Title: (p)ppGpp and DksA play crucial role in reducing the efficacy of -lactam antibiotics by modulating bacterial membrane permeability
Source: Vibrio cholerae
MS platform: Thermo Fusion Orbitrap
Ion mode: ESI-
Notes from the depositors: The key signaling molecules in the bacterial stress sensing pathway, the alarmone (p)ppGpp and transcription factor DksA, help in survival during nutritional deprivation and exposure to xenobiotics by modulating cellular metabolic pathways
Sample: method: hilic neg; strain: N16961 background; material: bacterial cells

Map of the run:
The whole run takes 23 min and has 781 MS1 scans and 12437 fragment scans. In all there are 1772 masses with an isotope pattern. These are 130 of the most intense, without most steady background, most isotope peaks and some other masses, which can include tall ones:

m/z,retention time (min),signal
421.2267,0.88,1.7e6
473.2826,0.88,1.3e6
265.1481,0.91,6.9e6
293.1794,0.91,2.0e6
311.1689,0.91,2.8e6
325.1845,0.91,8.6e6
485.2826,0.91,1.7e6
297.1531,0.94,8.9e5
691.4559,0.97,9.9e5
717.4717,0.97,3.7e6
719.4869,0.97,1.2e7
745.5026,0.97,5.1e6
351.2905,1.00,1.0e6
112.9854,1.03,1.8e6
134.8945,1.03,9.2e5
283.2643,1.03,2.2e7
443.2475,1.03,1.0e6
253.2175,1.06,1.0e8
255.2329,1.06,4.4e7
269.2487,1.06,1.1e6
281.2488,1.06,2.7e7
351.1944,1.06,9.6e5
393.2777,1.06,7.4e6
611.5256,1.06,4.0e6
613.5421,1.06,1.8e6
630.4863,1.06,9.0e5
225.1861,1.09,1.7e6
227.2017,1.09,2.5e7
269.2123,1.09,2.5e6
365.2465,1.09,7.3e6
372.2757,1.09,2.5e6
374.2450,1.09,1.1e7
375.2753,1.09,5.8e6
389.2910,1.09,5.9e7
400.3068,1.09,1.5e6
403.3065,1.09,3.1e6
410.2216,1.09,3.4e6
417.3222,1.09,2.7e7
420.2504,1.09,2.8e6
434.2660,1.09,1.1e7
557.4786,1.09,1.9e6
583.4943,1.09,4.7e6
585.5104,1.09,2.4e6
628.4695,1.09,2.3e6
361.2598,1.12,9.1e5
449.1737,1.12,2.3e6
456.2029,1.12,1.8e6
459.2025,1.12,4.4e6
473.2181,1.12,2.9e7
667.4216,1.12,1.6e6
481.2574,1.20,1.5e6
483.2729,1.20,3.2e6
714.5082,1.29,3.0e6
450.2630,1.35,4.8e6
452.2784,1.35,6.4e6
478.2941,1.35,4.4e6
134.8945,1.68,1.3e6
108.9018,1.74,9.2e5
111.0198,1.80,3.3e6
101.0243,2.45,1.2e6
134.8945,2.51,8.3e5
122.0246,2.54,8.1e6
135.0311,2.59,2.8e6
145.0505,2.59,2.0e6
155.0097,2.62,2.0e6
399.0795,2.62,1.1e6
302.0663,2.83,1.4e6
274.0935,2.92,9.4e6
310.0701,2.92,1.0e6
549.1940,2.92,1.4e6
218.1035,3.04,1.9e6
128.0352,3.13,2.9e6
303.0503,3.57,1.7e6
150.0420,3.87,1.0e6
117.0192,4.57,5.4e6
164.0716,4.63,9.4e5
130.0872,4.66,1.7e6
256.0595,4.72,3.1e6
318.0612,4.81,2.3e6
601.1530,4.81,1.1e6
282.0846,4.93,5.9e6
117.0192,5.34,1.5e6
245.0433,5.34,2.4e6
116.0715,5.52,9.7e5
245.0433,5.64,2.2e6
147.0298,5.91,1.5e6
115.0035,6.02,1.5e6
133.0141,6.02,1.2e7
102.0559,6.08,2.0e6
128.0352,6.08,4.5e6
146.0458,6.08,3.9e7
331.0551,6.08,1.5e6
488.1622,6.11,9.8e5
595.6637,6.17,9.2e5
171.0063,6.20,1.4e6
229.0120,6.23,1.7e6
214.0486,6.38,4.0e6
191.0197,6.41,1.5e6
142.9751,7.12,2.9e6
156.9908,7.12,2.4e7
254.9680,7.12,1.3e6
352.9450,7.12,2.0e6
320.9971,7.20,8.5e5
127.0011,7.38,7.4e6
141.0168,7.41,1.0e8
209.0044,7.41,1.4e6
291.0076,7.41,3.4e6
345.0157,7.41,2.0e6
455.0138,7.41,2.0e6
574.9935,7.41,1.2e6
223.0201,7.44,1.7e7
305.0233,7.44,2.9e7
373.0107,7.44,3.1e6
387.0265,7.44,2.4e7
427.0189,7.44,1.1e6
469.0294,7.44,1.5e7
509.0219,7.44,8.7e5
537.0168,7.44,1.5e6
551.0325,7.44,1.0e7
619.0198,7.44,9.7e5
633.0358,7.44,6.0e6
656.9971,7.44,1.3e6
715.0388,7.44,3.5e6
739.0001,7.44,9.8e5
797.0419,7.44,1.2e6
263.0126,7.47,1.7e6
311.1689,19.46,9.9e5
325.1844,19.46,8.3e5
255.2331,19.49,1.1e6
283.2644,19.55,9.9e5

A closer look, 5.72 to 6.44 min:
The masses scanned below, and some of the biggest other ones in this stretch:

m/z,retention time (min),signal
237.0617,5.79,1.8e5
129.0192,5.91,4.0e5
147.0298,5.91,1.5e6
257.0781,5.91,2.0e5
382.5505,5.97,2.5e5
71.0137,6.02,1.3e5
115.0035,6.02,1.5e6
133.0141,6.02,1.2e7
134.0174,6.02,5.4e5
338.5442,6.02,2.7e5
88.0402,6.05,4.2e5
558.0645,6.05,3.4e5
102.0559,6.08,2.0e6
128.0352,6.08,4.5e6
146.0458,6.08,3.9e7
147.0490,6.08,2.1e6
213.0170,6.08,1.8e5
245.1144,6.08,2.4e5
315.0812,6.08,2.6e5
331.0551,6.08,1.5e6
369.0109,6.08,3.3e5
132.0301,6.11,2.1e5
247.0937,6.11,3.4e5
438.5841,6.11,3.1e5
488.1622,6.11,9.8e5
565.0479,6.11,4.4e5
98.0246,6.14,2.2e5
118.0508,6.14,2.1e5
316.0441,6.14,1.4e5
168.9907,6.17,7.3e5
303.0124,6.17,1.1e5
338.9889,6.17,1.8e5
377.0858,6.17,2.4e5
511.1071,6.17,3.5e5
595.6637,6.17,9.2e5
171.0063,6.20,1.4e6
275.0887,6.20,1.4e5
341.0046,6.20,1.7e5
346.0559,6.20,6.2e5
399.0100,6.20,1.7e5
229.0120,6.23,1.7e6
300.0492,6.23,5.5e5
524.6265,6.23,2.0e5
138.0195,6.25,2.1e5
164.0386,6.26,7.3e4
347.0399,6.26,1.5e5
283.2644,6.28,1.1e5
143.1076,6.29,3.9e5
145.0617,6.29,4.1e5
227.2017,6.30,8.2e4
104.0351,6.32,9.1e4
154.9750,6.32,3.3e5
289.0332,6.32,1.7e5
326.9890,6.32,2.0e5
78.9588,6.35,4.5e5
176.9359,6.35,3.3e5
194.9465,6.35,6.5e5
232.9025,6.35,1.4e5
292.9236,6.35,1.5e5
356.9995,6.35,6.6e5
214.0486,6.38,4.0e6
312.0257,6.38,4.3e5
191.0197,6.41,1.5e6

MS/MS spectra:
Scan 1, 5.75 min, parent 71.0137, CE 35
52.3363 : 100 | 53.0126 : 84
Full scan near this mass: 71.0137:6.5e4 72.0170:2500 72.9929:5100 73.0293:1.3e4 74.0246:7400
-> The ion is C3H3O2-. May be an in-source fragment. Much of the strong signal is not assigned to this ion.

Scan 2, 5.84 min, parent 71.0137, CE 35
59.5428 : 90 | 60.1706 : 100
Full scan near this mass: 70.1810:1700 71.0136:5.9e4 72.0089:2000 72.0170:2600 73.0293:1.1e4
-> The ion is C3H3O2-. May be an in-source fragment. Much of the strong signal is not assigned to this ion.

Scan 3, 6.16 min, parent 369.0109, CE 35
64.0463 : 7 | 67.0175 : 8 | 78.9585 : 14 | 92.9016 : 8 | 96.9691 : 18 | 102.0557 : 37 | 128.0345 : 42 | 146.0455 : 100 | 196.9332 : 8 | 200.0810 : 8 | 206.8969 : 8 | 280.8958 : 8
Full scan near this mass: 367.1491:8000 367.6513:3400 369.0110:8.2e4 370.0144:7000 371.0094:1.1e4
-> Not annotated.

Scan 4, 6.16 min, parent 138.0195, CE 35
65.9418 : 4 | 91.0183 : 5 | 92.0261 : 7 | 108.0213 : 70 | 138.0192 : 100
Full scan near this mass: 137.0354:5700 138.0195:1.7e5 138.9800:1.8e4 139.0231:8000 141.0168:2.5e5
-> Ion C6H4NO3-, likely [M-H]- of C6H5NO3; structure open.

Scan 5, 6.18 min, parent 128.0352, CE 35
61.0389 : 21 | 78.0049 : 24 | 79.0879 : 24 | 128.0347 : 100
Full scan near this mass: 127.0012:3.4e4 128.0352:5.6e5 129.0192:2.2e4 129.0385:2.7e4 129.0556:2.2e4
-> The ion is C5H6NO3-. Another ion of the same compound would help confirm this.

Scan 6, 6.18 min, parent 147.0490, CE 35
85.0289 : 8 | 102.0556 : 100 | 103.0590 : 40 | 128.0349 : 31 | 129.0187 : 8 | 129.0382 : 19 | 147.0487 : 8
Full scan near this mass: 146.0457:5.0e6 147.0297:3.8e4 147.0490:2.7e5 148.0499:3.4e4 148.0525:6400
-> Ion C5H8NO4-, likely [M-H]- of C5H9NO4; structure open. The selected precursor is its M+1 isotope peak. (p = 0.91)

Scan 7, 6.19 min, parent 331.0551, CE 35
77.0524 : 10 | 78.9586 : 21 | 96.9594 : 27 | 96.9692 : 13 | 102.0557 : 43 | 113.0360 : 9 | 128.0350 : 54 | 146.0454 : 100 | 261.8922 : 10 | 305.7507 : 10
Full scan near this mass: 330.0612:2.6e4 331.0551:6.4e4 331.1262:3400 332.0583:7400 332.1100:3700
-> Best ion formula, uncertain: C8H16N2O10P-. Another ion of the same compound would help confirm this. (p = 0.80).
Peak formulas, by exact mass: 78.9586 = O3P-; 96.9692 = H2O4P-; 102.0557 = C4H8NO2-; 128.0350 = C5H6NO3-; 146.0454 = C5H8NO4-

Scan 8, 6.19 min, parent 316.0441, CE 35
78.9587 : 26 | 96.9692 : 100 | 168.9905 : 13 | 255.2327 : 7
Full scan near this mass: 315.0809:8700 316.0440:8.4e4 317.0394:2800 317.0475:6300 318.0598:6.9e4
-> Ion C8H15NO10P-, likely [M-H]- of C8H16NO10P; structure open. (p = 0.98).
Peak formulas, by exact mass: 78.9587 = O3P-; 96.9692 = H2O4P-; 168.9905 = C3H6O6P-

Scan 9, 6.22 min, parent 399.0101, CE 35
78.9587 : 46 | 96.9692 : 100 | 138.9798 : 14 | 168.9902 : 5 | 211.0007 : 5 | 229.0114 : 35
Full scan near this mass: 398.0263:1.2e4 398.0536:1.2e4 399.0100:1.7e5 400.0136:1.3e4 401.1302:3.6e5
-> The ion is C8H17O14P2-. (p = 0.98). Class: Organooxygen compounds.
Peak formulas, by exact mass: 78.9587 = O3P-; 96.9692 = H2O4P-; 138.9798 = C2H4O5P-; 168.9902 = C3H6O6P-; 211.0007 = C5H8O7P-; 229.0114 = C5H10O8P-

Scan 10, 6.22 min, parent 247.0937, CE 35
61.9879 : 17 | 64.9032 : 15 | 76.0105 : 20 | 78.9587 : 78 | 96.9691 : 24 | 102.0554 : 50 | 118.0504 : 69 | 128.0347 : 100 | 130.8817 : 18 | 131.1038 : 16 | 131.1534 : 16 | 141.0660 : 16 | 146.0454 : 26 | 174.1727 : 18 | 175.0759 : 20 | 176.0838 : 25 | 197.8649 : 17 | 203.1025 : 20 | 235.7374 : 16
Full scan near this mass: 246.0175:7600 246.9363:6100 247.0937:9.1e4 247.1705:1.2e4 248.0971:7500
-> The ion is C9H15N2O6-. (p = 0.98). Class: Carboxylic acids and derivatives. A better scan would help confirm this.
Peak formulas, by exact mass: 102.0554 = C4H8NO2-; 118.0504 = C4H8NO3-; 128.0347 = C5H6NO3-; 141.0660 = C6H9N2O2-; 146.0454 = C5H8NO4-; 203.1025 = C8H15N2O4- (CO2 lost)

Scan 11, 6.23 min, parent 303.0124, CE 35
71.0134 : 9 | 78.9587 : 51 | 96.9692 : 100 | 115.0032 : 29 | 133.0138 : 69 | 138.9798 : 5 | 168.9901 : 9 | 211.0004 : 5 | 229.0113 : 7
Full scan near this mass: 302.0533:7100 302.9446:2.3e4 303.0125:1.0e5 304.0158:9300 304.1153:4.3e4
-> The ion is C7H12O11P-. (p = 1.00).
Peak formulas, by exact mass: 71.0134 = C3H3O2-; 78.9587 = O3P-; 96.9692 = H2O4P-; 115.0032 = C4H3O4-; 133.0138 = C4H5O5-; 138.9798 = C2H4O5P-; 168.9901 = C3H6O6P-; 211.0004 = C5H8O7P- (C2H4O4 lost); 229.0113 = C5H10O8P- (C2H2O3 lost)

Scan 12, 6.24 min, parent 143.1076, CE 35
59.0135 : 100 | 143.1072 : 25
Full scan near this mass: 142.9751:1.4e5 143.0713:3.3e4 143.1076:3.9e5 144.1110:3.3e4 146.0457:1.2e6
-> Ion C8H15O2-, likely [M-H]- of C8H16O2; structure open. (p = 0.83).
Peak formulas, by exact mass: 59.0135 = C2H3O2- (C6H12 lost); 143.1072 = C8H15O2- (precursor)
Possible structures for C8H16O2 [M-H]- (probability): 25% Hexyl acetate, CCCCCCOC(C)=O; 75% something else

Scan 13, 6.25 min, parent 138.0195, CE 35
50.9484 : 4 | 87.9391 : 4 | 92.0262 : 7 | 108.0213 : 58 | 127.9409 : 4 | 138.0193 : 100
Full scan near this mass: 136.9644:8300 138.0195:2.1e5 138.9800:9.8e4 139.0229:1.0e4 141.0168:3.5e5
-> Ion C6H4NO3-, likely [M-H]- of C6H5NO3; structure open.

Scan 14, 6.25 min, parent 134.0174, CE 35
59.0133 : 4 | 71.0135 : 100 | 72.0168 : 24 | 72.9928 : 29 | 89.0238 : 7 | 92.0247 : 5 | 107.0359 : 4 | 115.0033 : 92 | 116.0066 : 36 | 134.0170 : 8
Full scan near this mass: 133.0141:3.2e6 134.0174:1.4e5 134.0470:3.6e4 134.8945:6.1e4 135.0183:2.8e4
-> Likely Malic acid, O=C(O)CC(O)C(=O)O (C4H6O5, [M-H]-). The selected precursor is its M+1 isotope peak. (p = 0.77)

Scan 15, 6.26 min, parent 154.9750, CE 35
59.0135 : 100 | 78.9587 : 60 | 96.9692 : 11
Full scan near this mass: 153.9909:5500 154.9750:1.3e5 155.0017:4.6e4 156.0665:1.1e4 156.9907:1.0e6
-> Tentatively 2-Phosphoglycolic Acid, O=C(O)COP(=O)(O)O (C2H5O6P, [M-H]-). (p = 0.70).
Peak formulas, by exact mass: 59.0135 = C2H3O2- (HO4P lost); 78.9587 = O3P- (C2H4O3 lost); 96.9692 = H2O4P- (C2H2O2 lost)
Possible structures for C2H5O6P [M-H]- (probability): 70% 2-Phosphoglycolic Acid, O=C(O)COP(=O)(O)O; 30% something else

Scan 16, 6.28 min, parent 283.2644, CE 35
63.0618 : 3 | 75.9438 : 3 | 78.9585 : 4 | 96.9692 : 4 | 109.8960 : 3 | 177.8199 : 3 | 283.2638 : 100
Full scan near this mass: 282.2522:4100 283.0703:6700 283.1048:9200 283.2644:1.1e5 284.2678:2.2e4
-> Best ion formula, uncertain: C18H35O2-.

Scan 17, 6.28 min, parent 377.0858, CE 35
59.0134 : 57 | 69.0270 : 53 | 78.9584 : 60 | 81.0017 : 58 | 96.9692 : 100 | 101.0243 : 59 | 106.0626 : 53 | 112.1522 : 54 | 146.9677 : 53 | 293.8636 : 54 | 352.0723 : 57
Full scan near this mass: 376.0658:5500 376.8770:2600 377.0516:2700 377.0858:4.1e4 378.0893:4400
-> Best ion formula, uncertain: C11H22O12P-. (p = 0.89).
Peak formulas, by exact mass: 59.0134 = C2H3O2-; 78.9584 = O3P-; 96.9692 = H2O4P-; 101.0243 = C4H5O3-
Possible structures for C11H23O12P [M-H]- (probability): 16% alpha-Rhap-(1->4)-ribitol-5-phosphate, CC1OC(OC(COP(=O)(O)O)C(O)C(O)CO)C(O)C(O)C1O; 3% CC(O)(COP(=O)(O)O)C(CO)OC1(CO)OC(CO)C(O)C1O (in silico); 81% something else

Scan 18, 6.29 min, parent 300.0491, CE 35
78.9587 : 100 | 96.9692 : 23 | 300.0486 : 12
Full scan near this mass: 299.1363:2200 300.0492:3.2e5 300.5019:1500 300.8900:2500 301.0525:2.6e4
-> Tentatively N-Acetyl-D-Glucosamine 6-Phosphate, CC(=O)NC1C(O)OC(COP(=O)(O)O)C(O)C1O (C8H16NO9P, [M-H]-). (p = 0.61). Class: Organooxygen compounds.
Peak formulas, by exact mass: 78.9587 = O3P-; 96.9692 = H2O4P-; 300.0486 = C8H15NO9P- (precursor)
Possible structures for C8H16NO9P [M-H]- (probability): 61% N-Acetyl-D-Glucosamine 6-Phosphate, CC(=O)NC1C(O)OC(COP(=O)(O)O)C(O)C1O; 7% CC(=O)NC(C=O)C(O)C(O)C(O)COP(=O)(O)O; 32% something else

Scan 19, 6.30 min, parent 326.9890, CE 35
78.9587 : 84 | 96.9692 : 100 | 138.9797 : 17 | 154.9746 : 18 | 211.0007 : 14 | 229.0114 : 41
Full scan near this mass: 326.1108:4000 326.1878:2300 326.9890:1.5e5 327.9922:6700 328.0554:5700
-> The ion is C5H13O12P2-. (p = 0.99).
Peak formulas, by exact mass: 78.9587 = O3P-; 96.9692 = H2O4P-; 138.9797 = C2H4O5P-; 154.9746 = C2H4O6P-; 229.0114 = C5H10O8P- (H3PO4 lost)

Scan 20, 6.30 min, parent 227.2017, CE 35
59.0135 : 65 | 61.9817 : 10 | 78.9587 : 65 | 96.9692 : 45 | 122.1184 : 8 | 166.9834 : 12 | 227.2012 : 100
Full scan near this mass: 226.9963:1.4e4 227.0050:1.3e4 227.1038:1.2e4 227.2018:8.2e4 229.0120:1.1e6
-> Ion C14H27O2-, likely [M-H]- of C14H28O2; structure open.

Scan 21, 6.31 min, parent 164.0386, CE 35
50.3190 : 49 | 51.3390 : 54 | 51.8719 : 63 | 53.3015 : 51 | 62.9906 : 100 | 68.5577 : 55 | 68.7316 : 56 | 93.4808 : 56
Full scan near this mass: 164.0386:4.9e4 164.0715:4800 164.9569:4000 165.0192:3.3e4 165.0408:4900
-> The ion is C5H10NO3S-. A better scan would help confirm this. Much of the strong signal is not assigned to this ion.

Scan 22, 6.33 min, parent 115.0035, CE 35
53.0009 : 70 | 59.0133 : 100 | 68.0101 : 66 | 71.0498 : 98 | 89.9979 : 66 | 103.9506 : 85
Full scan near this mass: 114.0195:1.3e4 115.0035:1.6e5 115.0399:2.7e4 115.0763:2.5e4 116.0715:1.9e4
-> Best ion formula, uncertain: C4H3O4-. May be an in-source fragment. Much of the strong signal is not assigned to this ion.

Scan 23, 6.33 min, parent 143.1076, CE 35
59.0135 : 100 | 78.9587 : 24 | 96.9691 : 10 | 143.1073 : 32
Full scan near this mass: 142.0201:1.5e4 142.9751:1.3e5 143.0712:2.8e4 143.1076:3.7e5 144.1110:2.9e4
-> Ion C8H15O2-, likely [M-H]- of C8H16O2; structure open. A better scan would help confirm this. (p = 0.77).
Peak formulas, by exact mass: 59.0135 = C2H3O2- (C6H12 lost); 143.1073 = C8H15O2- (precursor)
Possible structures for C8H16O2 [M-H]- (probability): 22% Hexyl acetate, CCCCCCOC(C)=O; 78% something else

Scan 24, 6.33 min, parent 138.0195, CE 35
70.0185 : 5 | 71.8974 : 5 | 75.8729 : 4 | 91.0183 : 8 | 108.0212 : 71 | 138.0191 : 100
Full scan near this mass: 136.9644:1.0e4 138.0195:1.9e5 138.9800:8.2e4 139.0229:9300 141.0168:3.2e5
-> Ion C6H4NO3-, likely [M-H]- of C6H5NO3; structure open.

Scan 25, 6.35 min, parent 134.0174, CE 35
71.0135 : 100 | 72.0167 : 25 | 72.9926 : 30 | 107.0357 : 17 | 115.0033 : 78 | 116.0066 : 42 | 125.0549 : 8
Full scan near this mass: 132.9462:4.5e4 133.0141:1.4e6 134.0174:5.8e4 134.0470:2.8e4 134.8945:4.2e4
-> Likely Malic acid, O=C(O)CC(O)C(=O)O (C4H6O5, [M-H]-). The selected precursor is its M+1 isotope peak. (p = 0.77)

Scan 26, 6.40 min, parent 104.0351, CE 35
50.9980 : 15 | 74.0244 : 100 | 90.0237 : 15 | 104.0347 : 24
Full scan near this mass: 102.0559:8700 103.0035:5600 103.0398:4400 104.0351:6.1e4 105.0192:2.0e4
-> Ion C3H6NO3-, likely [M-H]- of C3H7NO3; structure open. (p = 0.94).
Peak formulas, by exact mass: 74.0244 = C2H4NO2- (CH2O lost); 104.0347 = C3H6NO3- (precursor)
Possible structures for C3H7NO3 [M-H]- (probability): 26% SERINE, NC(CO)C(=O)O; 74% something else

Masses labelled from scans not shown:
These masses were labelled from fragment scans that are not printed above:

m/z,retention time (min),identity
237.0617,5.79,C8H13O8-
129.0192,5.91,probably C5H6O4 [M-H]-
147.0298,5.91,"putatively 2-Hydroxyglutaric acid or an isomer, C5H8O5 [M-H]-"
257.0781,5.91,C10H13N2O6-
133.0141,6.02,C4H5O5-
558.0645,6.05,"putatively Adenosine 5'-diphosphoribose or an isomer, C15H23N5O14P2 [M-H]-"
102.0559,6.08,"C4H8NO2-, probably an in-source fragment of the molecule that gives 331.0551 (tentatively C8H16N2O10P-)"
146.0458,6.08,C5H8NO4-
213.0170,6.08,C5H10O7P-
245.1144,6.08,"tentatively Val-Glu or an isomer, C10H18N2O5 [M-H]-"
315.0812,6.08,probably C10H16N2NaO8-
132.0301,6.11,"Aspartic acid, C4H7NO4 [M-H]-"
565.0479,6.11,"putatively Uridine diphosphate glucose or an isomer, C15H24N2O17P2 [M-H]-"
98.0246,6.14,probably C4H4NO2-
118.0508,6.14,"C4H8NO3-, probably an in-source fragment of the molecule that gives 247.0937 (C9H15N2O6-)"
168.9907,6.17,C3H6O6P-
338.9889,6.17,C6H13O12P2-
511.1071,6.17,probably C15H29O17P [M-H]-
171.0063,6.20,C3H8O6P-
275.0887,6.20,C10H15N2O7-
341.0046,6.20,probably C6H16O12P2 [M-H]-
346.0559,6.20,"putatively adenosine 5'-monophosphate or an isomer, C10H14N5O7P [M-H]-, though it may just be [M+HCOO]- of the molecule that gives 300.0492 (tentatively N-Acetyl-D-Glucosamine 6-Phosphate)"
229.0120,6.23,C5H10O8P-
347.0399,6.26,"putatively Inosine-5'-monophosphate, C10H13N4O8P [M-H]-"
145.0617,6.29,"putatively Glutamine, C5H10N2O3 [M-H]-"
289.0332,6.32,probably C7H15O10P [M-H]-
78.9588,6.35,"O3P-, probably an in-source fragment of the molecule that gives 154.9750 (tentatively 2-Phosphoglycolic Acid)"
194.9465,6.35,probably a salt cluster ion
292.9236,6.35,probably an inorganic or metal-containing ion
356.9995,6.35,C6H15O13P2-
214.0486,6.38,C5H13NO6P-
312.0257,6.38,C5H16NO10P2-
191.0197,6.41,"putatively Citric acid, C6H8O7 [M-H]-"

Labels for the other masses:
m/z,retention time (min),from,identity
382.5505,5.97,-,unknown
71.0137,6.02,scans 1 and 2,probably C3H3O2- (the spectrum may be mixed)
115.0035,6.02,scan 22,tentatively C4H3O4- (the spectrum may be mixed)
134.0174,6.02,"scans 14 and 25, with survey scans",probably an isotope peak of 133.0141
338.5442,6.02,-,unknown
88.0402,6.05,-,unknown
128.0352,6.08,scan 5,probably C5H6NO3-
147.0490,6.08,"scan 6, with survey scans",probably an isotope peak of 146.0458
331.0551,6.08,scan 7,tentatively C8H16N2O10P-
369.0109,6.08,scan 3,unknown
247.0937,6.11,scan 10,probably C9H15N2O6-
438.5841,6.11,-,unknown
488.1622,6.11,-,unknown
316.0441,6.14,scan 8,probably C8H16NO10P [M-H]-
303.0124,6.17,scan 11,C7H12O11P-
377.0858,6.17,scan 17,tentatively C11H22O12P-
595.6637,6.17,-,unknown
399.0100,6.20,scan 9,C8H17O14P2-
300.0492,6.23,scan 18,"tentatively N-Acetyl-D-Glucosamine 6-Phosphate, C8H16NO9P [M-H]-"
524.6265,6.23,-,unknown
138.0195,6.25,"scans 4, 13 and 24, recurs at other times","probably C6H5NO3 [M-H]- (perhaps background, or a peak's tail)"
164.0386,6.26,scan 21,probably C5H10NO3S- (the spectrum may be mixed)
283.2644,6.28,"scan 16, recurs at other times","tentatively C18H35O2- (perhaps background, or a peak's tail)"
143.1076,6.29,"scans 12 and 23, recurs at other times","probably C8H16O2 [M-H]- (perhaps background, or a peak's tail)"
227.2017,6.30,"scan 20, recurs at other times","probably C14H28O2 [M-H]- (perhaps background, or a peak's tail)"
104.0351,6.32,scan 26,probably C3H7NO3 [M-H]-
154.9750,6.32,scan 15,"tentatively 2-Phosphoglycolic Acid, C2H5O6P [M-H]-"
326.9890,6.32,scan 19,C5H13O12P2-
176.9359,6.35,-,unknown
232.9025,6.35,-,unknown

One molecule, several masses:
- At 6.32 min, 2 masses probably come from one molecule, tentatively 2-Phosphoglycolic Acid (C2H5O6P): 154.9750 [M-H]- and 78.9588 fragment.